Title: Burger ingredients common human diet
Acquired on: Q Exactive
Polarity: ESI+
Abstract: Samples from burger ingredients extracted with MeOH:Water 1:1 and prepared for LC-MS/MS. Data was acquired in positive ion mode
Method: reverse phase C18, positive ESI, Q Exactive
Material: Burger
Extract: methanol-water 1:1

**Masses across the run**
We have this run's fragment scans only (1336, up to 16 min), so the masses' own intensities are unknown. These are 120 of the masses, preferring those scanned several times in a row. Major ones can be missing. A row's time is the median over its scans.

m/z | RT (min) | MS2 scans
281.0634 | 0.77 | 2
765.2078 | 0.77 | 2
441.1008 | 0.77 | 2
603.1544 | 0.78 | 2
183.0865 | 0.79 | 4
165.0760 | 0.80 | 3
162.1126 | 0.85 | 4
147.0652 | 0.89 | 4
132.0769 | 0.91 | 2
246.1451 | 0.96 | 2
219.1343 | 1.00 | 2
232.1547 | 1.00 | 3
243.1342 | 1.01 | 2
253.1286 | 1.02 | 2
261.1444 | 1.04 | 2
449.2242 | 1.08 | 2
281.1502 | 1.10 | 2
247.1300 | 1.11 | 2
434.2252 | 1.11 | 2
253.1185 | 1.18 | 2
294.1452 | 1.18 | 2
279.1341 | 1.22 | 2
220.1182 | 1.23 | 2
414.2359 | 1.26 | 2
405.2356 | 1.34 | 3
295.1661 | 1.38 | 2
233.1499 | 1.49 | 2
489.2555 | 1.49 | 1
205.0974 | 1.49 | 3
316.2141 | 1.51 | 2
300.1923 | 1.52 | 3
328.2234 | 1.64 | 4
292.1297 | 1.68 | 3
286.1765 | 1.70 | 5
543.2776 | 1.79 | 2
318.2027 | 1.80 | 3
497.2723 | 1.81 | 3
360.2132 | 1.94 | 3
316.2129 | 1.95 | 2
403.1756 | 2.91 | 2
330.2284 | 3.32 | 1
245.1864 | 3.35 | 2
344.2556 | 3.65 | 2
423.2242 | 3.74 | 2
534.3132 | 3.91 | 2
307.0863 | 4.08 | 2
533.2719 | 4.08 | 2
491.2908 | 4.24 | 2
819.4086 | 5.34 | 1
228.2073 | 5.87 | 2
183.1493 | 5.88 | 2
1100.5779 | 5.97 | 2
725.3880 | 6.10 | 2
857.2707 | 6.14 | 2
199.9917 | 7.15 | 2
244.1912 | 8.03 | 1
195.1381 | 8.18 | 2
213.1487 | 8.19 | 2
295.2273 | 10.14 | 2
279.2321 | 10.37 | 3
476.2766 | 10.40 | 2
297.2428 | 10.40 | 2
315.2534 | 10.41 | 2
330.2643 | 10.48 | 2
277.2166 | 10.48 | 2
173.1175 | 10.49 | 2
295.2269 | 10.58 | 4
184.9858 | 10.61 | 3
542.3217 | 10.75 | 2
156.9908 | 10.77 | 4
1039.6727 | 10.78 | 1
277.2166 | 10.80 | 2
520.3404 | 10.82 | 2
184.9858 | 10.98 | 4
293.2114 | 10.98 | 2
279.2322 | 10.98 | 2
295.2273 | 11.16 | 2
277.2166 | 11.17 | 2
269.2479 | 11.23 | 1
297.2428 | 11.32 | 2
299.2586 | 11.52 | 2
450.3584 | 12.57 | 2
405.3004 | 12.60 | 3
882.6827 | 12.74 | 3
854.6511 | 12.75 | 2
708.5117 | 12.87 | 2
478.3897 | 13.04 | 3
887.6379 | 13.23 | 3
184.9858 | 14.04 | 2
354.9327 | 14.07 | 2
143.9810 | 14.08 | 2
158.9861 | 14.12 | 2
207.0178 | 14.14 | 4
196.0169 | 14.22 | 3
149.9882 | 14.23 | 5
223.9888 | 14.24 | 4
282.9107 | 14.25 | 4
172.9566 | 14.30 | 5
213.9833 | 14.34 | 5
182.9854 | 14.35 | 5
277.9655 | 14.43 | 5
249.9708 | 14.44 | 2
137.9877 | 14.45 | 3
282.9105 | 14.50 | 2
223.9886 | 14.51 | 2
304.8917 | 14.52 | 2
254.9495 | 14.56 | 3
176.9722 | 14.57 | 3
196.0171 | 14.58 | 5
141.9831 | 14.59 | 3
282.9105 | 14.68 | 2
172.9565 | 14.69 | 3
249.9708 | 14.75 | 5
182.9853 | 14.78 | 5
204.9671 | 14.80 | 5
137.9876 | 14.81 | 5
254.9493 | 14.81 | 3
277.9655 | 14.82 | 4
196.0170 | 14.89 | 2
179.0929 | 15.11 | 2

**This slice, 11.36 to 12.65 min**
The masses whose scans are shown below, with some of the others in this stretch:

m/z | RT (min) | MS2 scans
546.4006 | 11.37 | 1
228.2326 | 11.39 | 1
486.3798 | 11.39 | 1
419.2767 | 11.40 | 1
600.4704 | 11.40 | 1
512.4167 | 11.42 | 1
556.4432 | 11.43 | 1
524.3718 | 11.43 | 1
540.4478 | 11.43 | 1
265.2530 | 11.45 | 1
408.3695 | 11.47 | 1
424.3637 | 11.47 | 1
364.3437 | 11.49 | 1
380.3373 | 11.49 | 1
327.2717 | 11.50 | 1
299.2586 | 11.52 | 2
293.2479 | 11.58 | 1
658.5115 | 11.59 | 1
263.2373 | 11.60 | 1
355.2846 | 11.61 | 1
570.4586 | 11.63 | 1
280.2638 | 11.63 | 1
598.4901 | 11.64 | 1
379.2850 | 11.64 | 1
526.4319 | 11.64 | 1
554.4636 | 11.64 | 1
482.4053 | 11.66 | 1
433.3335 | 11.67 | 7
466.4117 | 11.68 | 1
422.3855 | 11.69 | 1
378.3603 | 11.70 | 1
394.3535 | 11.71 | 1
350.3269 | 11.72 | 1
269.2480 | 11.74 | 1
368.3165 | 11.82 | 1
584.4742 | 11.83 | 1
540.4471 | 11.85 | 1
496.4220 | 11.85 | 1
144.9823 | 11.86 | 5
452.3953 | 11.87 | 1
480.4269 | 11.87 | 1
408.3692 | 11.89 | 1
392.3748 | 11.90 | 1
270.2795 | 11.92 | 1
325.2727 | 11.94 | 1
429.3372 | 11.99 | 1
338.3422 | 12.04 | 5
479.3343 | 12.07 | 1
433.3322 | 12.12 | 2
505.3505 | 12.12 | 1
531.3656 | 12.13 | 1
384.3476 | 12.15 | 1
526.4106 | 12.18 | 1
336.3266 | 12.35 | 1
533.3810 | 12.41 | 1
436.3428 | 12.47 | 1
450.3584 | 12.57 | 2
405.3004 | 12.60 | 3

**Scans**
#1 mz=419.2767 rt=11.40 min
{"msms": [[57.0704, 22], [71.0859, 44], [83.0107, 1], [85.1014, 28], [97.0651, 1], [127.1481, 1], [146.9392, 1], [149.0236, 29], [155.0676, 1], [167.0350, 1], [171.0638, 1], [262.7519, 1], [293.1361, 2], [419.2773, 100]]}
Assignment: Ion C23H40NaO5+, likely [M+Na]+ of C23H40O5; structure open. Another ion of the same compound would help confirm this.
Annotated peaks: 419.2773: C23H40NaO5+ precursor; 293.1361: C14H22NaO5+ (C9H18 lost); 149.0236: C8H5O3+; 85.1014: C6H13+; 71.0859: C5H11+; 57.0704: C4H9+

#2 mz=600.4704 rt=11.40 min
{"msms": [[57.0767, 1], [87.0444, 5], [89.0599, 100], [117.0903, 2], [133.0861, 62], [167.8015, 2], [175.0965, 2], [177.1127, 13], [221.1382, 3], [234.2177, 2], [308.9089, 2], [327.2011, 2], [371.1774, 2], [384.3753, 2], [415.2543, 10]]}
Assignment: [M+NH4]+ of C30H62O10; probably Polidocanol, CCCCCCCCCCCCOCCOCCOCCOCCOCCOCCOCCOCCOCCO or a near isomer. Class: Organooxygen compounds.
Annotated peaks: 415.2543: C18H39O10+ (C12H27N lost); 177.1127: C8H17O4+; 133.0861: C6H13O3+; 89.0599: C4H9O2+; 87.0444: C4H7O2+

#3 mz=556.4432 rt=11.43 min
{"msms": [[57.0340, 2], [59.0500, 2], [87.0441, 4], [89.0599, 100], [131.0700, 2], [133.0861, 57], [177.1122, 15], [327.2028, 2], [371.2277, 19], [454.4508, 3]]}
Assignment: [M+NH4]+ of C28H58O9; probably Octaethylene glycol monododecyl ether, CCCCCCCCCCCCOCCOCCOCCOCCOCCOCCOCCOCCO or a near isomer. Class: Organooxygen compounds.
Annotated peaks: 371.2277: C16H35O9+ (C12H27N lost); 177.1122: C8H17O4+; 133.0861: C6H13O3+; 89.0599: C4H9O2+

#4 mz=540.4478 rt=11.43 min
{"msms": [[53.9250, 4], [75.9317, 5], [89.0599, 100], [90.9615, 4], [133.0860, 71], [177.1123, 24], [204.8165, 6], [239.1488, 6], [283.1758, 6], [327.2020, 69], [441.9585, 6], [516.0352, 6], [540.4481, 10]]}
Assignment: [M+NH4]+ of C28H58O8; a weak lead is CCCCCCCCCCCCCCOCCOCCOCCOCCOCCOCCOCCO or something close to it. Class: Organooxygen compounds.
Annotated peaks: 540.4481: C28H62NO8+ precursor; 327.2020: C14H31O8+; 283.1758: C12H27O7+; 239.1488: C10H23O6+

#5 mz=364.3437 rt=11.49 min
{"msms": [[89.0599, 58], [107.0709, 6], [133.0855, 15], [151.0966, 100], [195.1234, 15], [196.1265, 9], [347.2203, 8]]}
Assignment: Ion C20H46NO4+, likely [M+NH4]+ of C20H42O4; structure open. Class: Organooxygen compounds.
Annotated peaks: 151.0966: C6H15O4+; 107.0709: C4H11O3+
Candidates for C20H42O4 [M+NH4]+, with the chance of each: 2-[2-(2-tetradecoxyethoxy)ethoxy]ethanol, CCCCCCCCCCCCCCOCCOCCOCCO: 0.51; 2-[2-(2-tetradecan-2-yloxyethoxy)ethoxy]ethanol, CCCCCCCCCCCCC(C)OCCOCCOCCO: 0.05; none of these: 0.44

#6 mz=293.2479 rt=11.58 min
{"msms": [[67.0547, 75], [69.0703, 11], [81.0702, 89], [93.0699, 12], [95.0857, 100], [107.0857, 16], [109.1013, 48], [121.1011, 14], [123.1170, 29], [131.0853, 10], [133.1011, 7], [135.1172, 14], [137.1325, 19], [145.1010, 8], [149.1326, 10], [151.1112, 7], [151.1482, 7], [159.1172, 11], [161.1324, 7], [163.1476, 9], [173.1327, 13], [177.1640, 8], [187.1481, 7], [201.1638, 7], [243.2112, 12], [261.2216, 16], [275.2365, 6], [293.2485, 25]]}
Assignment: A weak lead: FA 18:3 methyl ester, C19H32O2, [M+H]+.
Annotated peaks: 293.2485: C19H33O2+ precursor; 275.2365: C19H31O+ (H2O lost); 261.2216: C18H29O+ (CH4O lost); 243.2112: C18H27+; 177.1640: C13H21+ (C6H12O2 lost); 163.1476: C12H19+ (C7H14O2 lost); 161.1324: C12H17+ (C7H16O2 lost); 159.1172: C12H15+; 151.1482: C11H19+ (C8H14O2 lost); 151.1112: C10H15O+ (C9H18O lost); 149.1326: C11H17+ (C8H16O2 lost); 145.1010: C11H13+; 137.1325: C10H17+ (C9H16O2 lost); 135.1172: C10H15+ (C9H18O2 lost); 133.1011: C10H13+ (C9H20O2 lost); 131.0853: C10H11+; 123.1170: C9H15+ (C10H18O2 lost); 121.1011: C9H13+ (C10H20O2 lost); 109.1013: C8H13+ (C11H20O2 lost); 107.0857: C8H11+ (C11H22O2 lost); 95.0857: C7H11+ (C12H22O2 lost); 93.0699: C7H9+; 81.0702: C6H9+; 69.0703: C5H9+; 67.0547: C5H7+

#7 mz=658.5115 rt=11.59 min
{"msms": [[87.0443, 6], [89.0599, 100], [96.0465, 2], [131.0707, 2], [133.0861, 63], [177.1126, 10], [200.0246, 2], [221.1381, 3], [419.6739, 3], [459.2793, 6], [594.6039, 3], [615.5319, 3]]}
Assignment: Ion C33H72NO11+, likely [M+NH4]+ of C33H68O11; structure open.
Annotated peaks: 459.2793: C20H43O11+ (C13H29N lost); 177.1126: C8H17O4+; 133.0861: C6H13O3+; 89.0599: C4H9O2+; 87.0443: C4H7O2+
Candidates for C33H68O11 [M+NH4]+, with the chance of each: C13-Alcohol-10-ethoxylate, CCCCCCCCCCCCCOCCOCCOCCOCCOCCOCCOCCOCCOCCOCCO: 0.23; CCCCCCCCCCCC(C)OCCOCCOCCOCCOCCOCCOCCOCCOCCOCCO: 0.20; CC(C)CCCCCCCCCCOCCOCCOCCOCCOCCOCCOCCOCCOCCOCCO: 0.05; none of these: 0.52

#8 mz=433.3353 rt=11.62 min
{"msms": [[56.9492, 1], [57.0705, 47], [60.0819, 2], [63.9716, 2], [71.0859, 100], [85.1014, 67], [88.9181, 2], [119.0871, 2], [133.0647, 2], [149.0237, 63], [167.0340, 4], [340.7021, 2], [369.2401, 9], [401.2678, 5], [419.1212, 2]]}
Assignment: By mass alone: 85.1014 C6H13+, 71.0859 C5H11+. Tentative formulas, best first: C24H49O4S+, score 0.46.

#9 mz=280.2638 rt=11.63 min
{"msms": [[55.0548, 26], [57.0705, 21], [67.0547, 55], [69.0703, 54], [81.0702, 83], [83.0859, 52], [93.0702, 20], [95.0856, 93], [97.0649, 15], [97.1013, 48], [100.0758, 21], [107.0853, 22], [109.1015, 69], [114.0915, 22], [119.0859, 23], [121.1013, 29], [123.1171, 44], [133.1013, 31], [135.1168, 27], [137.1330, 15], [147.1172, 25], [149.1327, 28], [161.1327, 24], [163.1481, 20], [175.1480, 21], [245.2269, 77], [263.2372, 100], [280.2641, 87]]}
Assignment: A weak lead: FA 18:2 amide, C18H33NO, [M+H]+.
Annotated peaks: 280.2641: C18H34NO+ precursor; 263.2372: C18H31O+ (NH3 lost); 245.2269: C18H29+ (H2O + NH3 lost); 163.1481: C12H19+ (C6H15NO lost); 149.1327: C11H17+ (C7H17NO lost); 147.1172: C11H15+; 137.1330: C10H17+ (C8H17NO lost); 135.1168: C10H15+ (C8H19NO lost); 133.1013: C10H13+; 123.1171: C9H15+ (C9H19NO lost); 121.1013: C9H13+ (C9H21NO lost); 119.0859: C9H11+; 114.0915: C6H12NO+ (C12H22 lost); 109.1015: C8H13+ (C10H21NO lost); 107.0853: C8H11+ (C10H23NO lost); 100.0758: C5H10NO+ (C13H24 lost); 97.1013: C7H13+ (C11H21NO lost); 97.0649: C6H9O+ (C12H25N lost); 95.0856: C7H11+ (C11H23NO lost); 93.0702: C7H9+ (C11H25NO lost); 83.0859: C6H11+ (C12H23NO lost); 81.0702: C6H9+ (C12H25NO lost); 69.0703: C5H9+; 67.0547: C5H7+; 57.0705: C4H9+; 55.0548: C4H7+

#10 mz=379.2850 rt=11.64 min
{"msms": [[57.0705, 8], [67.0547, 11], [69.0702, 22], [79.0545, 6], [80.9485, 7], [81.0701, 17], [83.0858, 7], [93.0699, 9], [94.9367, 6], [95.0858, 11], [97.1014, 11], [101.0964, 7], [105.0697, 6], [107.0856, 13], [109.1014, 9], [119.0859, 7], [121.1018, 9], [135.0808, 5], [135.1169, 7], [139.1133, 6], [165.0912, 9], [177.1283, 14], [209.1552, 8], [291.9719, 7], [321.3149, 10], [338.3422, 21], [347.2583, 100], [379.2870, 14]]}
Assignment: Tentative composition C23H39O4+. This scan alone may not settle the call.
Annotated peaks: 379.2870: C23H39O4+ precursor; 347.2583: C22H35O3+ (CH4O lost); 177.1283: C12H17O+; 165.0912: C10H13O2+; 135.1169: C10H15+; 135.0808: C9H11O+; 121.1018: C9H13+; 119.0859: C9H11+; 109.1014: C8H13+; 107.0856: C8H11+; 105.0697: C8H9+; 101.0964: C6H13O+; 97.1014: C7H13+; 95.0858: C7H11+; 93.0699: C7H9+; 83.0858: C6H11+; 81.0701: C6H9+; 79.0545: C6H7+; 69.0702: C5H9+; 67.0547: C5H7+; 57.0705: C4H9+

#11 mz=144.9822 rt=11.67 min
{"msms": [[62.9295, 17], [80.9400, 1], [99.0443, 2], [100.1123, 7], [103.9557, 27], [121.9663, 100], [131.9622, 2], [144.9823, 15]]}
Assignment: Likely inorganic or metal-containing ion.

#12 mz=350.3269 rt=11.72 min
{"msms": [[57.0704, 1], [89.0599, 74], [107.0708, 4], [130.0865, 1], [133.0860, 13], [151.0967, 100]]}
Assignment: [M+NH4]+ of C19H40O4; a weak lead is 2-[2-(2-tridecoxyethoxy)ethoxy]ethanol, CCCCCCCCCCCCCOCCOCCOCCO or something close to it. Class: Organooxygen compounds.
Annotated peaks: 151.0967: C6H15O4+ (C13H29N lost); 107.0708: C4H11O3+

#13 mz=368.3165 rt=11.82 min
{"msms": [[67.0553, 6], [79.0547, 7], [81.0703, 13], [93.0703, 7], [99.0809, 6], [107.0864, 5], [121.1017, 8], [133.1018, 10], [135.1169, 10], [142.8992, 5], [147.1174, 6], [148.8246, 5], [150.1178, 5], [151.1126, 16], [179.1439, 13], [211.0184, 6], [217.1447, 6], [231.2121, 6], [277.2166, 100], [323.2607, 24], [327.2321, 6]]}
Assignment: Tentative composition C22H42NO3+. Another ion of the same compound would help confirm this. Some main peaks are unassigned, so the spectrum may be mixed.

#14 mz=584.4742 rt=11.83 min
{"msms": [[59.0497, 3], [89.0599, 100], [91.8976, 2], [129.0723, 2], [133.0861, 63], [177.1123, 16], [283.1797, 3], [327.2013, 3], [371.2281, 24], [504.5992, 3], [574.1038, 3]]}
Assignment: [M+NH4]+ of C30H62O9; a weak lead is CCCCCCCCCCCCCCOCCOCCOCCOCCOCCOCCOCCOCCO or something close to it. Class: Organooxygen compounds.
Annotated peaks: 371.2281: C16H35O9+; 177.1123: C8H17O4+; 133.0861: C6H13O3+; 89.0599: C4H9O2+

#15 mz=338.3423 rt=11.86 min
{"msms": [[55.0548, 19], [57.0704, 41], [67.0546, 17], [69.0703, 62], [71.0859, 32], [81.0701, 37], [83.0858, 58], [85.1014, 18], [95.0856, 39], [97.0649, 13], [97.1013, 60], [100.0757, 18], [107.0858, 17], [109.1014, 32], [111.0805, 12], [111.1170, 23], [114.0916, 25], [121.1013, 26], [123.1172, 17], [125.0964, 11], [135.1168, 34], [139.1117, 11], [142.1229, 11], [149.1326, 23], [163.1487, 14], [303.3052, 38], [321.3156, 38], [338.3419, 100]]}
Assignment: Ion C22H44NO+, likely [M+H]+ of C22H43NO; structure open. Class: Fatty Acyls.
Annotated peaks: 338.3419: C22H44NO+ precursor; 321.3156: C22H41O+ (NH3 lost); 303.3052: C22H39+ (H2O + NH3 lost); 163.1487: C12H19+; 149.1326: C11H17+; 142.1229: C8H16NO+ (C14H28 lost); 139.1117: C9H15O+ (C13H29N lost); 135.1168: C10H15+; 125.0964: C8H13O+; 123.1172: C9H15+; 121.1013: C9H13+; 114.0916: C6H12NO+; 111.1170: C8H15+; 111.0805: C7H11O+; 109.1014: C8H13+; 107.0858: C8H11+; 100.0757: C5H10NO+; 97.1013: C7H13+; 97.0649: C6H9O+; 95.0856: C7H11+; 85.1014: C6H13+; 83.0858: C6H11+; 81.0701: C6H9+; 71.0859: C5H11+; 69.0703: C5H9+; 67.0546: C5H7+; 57.0704: C4H9+; 55.0548: C4H7+

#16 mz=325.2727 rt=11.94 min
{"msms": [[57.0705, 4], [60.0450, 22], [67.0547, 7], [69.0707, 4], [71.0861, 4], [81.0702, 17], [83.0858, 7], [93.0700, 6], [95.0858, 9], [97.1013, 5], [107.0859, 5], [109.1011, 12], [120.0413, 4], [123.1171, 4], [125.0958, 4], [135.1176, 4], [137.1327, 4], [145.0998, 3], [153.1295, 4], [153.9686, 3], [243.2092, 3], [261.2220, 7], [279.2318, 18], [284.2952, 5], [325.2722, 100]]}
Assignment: Losses from the precursor: C2H6O to 279.2318. By mass alone: 137.1327 C10H17+, 125.0958 C8H13O+, 123.1171 C9H15+, 109.1011 C8H13+, 107.0859 C8H11+, 97.1013 C7H13+, 95.0858 C7H11+, 93.0700 C7H9+, 83.0858 C6H11+, 81.0702 C6H9+, 71.0861 C5H11+, 67.0547 C5H7+.

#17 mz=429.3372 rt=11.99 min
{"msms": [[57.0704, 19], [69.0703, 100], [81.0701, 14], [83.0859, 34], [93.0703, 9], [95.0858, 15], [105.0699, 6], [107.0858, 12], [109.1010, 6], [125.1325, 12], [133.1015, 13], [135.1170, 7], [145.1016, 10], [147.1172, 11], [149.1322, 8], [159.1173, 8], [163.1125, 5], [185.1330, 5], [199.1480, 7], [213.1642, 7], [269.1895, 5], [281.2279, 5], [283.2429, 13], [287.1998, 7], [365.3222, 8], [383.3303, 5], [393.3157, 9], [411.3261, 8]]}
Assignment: Ion formula C28H45O3+; adduct and structure open. This scan alone may not settle the call.
Annotated peaks: 411.3261: C28H43O2+ (H2O lost); 393.3157: C28H41O+ (2 H2O lost); 383.3303: C27H43O+ (CH2O2 lost); 283.2429: C21H31+ (C7H14O3 lost); 269.1895: C19H25O+ (C9H20O2 lost); 213.1642: C16H21+; 199.1480: C15H19+; 185.1330: C14H17+; 163.1125: C11H15O+; 159.1173: C12H15+; 149.1322: C11H17+; 147.1172: C11H15+; 145.1016: C11H13+; 135.1170: C10H15+; 133.1015: C10H13+; 125.1325: C9H17+; 109.1010: C8H13+; 107.0858: C8H11+; 105.0699: C8H9+; 95.0858: C7H11+; 93.0703: C7H9+; 83.0859: C6H11+; 81.0701: C6H9+; 69.0703: C5H9+; 57.0704: C4H9+

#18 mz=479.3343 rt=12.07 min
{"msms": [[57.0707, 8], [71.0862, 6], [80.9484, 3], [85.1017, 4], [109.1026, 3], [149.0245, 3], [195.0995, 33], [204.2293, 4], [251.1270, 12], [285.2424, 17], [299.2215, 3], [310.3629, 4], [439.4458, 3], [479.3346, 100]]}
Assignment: Ion C26H48NaO6+, likely [M+Na]+ of C26H48O6; structure open. Class: Glycerolipids.
Annotated peaks: 479.3346: C26H48NaO6+ precursor; 299.2215: C17H31O4+ (C9H17NaO2 lost); 285.2424: C17H33O3+ (C9H15NaO3 lost); 195.0995: C9H16NaO3+; 149.0245: C8H5O3+; 85.1017: C6H13+; 71.0862: C5H11+; 57.0707: C4H9+

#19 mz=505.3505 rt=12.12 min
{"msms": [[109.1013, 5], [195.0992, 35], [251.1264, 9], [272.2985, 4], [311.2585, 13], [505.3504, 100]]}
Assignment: By mass alone: 109.1013 C8H13+. Tentative formulas, best first: C28H50NaO6+, score 0.21.

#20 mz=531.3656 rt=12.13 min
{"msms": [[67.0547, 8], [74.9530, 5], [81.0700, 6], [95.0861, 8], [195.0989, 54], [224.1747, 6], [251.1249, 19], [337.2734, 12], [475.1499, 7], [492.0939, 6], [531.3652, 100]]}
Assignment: Tentative composition C30H52NaO6+.
Annotated peaks: 531.3652: C30H52NaO6+ precursor; 337.2734: C21H37O3+ (C9H15NaO3 lost); 251.1249: C12H20NaO4+; 195.0989: C9H16NaO3+; 95.0861: C7H11+; 81.0700: C6H9+; 67.0547: C5H7+

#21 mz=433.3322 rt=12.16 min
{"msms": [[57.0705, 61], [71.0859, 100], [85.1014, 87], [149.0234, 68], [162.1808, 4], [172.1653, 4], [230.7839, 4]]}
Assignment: Ion C27H45O4+, likely [M+H]+ of C27H44O4; structure open. Class: Benzene and substituted derivatives.
Annotated peaks: 149.0234: C8H5O3+; 85.1014: C6H13+; 71.0859: C5H11+; 57.0705: C4H9+
Candidates for C27H44O4 [M+H]+, with the chance of each: CC(C)CCCCCCCOC(=O)c1ccccc1C(=O)OCCCCCCC(C)C: 0.14; 2-O-decyl 1-O-nonyl benzene-1,2-dicarboxylate, CCCCCCCCCCOC(=O)c1ccccc1C(=O)OCCCCCCCCC: 0.09; none of these: 0.77

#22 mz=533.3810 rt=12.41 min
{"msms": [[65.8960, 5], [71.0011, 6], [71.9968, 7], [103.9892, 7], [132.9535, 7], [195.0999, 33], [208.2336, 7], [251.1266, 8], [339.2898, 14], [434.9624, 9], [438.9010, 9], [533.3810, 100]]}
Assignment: Ion C30H54NaO6+, likely [M+Na]+ of C30H54O6; structure open. This scan alone may not settle the call.
Annotated peaks: 533.3810: C30H54NaO6+ precursor; 339.2898: C21H39O3+ (C9H15NaO3 lost); 251.1266: C12H20NaO4+; 195.0999: C9H16NaO3+

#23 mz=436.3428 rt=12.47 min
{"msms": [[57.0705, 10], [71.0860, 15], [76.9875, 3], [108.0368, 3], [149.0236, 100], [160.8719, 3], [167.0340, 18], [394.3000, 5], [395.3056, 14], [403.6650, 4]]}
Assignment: Ion C26H46NO4+, likely [M+NH4]+ of C26H42O4; structure open. Class: Benzene and substituted derivatives.
Annotated peaks: 167.0340: C8H7O4+; 149.0236: C8H5O3+; 71.0860: C5H11+; 57.0705: C4H9+
Candidates for C26H42O4 [M+NH4]+, with the chance of each: Dinonyl phthalate, CCCCCCCCCOC(=O)c1ccccc1C(=O)OCCCCCCCCC: 0.11; Octyl decyl phthalate, CCCCCCCCCCOC(=O)c1ccccc1C(=O)OCCCCCCCC: 0.05; 1-O-heptyl 2-O-undecyl benzene-1,2-dicarboxylate, CCCCCCCCCCCOC(=O)c1ccccc1C(=O)OCCCCCCC: 0.04; bis(2-ethylheptyl) benzene-1,2-dicarboxylate, CCCCCC(CC)COC(=O)c1ccccc1C(=O)OCC(CC)CCCCC: 0.03; none of these: 0.77

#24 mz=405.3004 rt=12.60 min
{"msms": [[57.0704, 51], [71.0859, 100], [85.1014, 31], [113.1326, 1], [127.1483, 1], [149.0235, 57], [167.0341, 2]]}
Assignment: Ion C25H41O4+, likely [M+H]+ of C25H40O4; structure open. Class: Benzene and substituted derivatives.
Annotated peaks: 149.0235: C8H5O3+; 85.1014: C6H13+; 71.0859: C5H11+; 57.0704: C4H9+
Candidates for C25H40O4 [M+H]+, with the chance of each: 1-O-heptyl 2-O-(8-methylnonyl) benzene-1,2-dicarboxylate, CCCCCCCOC(=O)c1ccccc1C(=O)OCCCCCCCC(C)C: 0.20; CC(C)CCCCCCCOC(=O)c1ccccc1C(=O)OCCCCC(C)C (in silico): 0.10; CC(C)CCCCCCOC(=O)c1ccccc1C(=O)OCCCCCC(C)C: 0.05; CCCCCCCCCCOC(=O)c1ccccc1C(=O)OC(C(C)C)C(C)C: 0.04; none of these: 0.61

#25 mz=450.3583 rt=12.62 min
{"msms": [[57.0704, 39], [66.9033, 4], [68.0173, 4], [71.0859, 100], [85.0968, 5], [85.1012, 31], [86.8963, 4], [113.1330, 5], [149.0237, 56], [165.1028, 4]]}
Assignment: Ion C27H48NO4+, likely [M+NH4]+ of C27H44O4; structure open. Class: Benzene and substituted derivatives.
Annotated peaks: 149.0237: C8H5O3+; 113.1330: C8H17+; 85.1012: C6H13+; 71.0859: C5H11+; 57.0704: C4H9+
Candidates for C27H44O4 [M+NH4]+, with the chance of each: CC(C)CCCCCCCOC(=O)c1ccccc1C(=O)OCCCCCCC(C)C: 0.11; none of these: 0.89

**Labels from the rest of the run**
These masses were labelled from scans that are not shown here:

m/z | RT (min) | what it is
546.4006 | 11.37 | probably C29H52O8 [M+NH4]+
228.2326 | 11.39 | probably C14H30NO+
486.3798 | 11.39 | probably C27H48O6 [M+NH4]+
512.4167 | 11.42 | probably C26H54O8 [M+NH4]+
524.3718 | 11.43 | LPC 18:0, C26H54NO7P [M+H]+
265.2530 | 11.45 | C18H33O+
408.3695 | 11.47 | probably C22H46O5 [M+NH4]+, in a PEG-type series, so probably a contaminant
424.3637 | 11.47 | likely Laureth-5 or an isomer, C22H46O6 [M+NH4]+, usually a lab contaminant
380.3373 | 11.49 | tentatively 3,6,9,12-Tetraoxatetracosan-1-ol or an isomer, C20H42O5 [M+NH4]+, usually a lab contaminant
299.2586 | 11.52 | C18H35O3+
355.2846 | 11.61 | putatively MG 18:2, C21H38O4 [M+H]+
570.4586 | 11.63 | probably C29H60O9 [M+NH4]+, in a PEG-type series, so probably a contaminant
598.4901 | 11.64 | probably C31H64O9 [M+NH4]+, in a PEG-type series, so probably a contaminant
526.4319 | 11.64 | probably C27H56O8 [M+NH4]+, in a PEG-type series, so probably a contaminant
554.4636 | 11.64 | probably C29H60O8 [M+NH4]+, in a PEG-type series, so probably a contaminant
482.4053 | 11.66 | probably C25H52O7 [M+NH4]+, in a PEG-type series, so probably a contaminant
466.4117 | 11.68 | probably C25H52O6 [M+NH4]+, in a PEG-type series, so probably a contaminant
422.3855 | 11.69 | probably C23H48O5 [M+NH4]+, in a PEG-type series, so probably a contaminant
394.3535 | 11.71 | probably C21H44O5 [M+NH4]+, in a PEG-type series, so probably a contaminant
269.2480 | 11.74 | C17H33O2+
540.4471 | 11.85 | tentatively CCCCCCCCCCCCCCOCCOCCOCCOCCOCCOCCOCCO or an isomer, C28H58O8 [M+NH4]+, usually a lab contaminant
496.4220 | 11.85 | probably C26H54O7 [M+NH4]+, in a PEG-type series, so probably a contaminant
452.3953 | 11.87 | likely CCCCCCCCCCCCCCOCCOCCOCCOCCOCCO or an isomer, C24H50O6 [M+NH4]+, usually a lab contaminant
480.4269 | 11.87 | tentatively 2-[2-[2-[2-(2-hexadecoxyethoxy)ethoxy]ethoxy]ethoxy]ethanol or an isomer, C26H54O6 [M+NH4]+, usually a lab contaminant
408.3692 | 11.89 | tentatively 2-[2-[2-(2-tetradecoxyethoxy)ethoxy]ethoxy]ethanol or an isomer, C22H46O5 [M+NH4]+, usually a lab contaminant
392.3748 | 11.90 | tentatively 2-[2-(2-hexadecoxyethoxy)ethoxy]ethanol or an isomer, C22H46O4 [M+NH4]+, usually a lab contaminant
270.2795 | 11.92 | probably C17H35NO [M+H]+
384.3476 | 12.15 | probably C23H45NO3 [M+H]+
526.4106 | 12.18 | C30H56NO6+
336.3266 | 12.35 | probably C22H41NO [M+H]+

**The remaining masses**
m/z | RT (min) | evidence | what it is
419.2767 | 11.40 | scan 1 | probably C23H40O5 [M+Na]+
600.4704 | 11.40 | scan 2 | likely Polidocanol or an isomer, C30H62O10 [M+NH4]+, usually a lab contaminant
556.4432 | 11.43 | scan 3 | likely Octaethylene glycol monododecyl ether or an isomer, C28H58O9 [M+NH4]+, usually a lab contaminant
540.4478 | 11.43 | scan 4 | tentatively CCCCCCCCCCCCCCOCCOCCOCCOCCOCCOCCOCCO or an isomer, C28H58O8 [M+NH4]+, usually a lab contaminant
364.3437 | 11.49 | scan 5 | probably C20H42O4 [M+NH4]+, in a PEG-type series, so probably a contaminant
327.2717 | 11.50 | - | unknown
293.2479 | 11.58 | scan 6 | tentatively FA 18:3 methyl ester, C19H32O2 [M+H]+
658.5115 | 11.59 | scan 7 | probably C33H68O11 [M+NH4]+
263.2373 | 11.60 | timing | probably [M+H-NH3]+ of the molecule that gives 280.2638 (tentatively FA 18:2 amide)
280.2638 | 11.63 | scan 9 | tentatively FA 18:2 amide, C18H33NO [M+H]+
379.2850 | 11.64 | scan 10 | tentatively C23H39O4+
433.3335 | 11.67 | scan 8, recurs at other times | unknown (perhaps background, or a peak's tail)
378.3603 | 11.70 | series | likely an ethoxylated polymer, one of a series 44.026 Da apart in neutral mass
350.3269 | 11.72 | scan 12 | tentatively 2-[2-(2-tridecoxyethoxy)ethoxy]ethanol or an isomer, C19H40O4 [M+NH4]+, usually a lab contaminant
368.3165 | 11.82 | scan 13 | tentatively C22H42NO3+ (the spectrum may be mixed)
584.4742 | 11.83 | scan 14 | tentatively CCCCCCCCCCCCCCOCCOCCOCCOCCOCCOCCOCCOCCO or an isomer, C30H62O9 [M+NH4]+, usually a lab contaminant
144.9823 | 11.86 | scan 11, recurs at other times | probably an inorganic or metal-containing ion (perhaps background, or a peak's tail)
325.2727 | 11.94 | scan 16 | unknown
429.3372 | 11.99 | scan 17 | probably C28H45O3+
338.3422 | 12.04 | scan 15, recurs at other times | probably C22H43NO [M+H]+ (perhaps background, or a peak's tail)
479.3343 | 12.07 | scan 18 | probably C26H48O6 [M+Na]+
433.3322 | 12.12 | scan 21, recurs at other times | probably C27H44O4 [M+H]+ (perhaps background, or a peak's tail)
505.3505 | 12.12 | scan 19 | unknown
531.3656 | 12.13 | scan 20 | tentatively C30H52NaO6+
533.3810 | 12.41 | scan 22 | probably C30H54O6 [M+Na]+
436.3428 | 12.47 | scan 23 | probably C26H42O4 [M+NH4]+
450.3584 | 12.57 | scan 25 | probably C27H44O4 [M+NH4]+
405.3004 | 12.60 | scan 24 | probably C25H40O4 [M+H]+

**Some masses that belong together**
- At 11.63 min, 2 masses probably come from one molecule, tentatively FA 18:2 amide (C18H33NO): 280.2638 [M+H]+ and 263.2373 [M+H-NH3]+.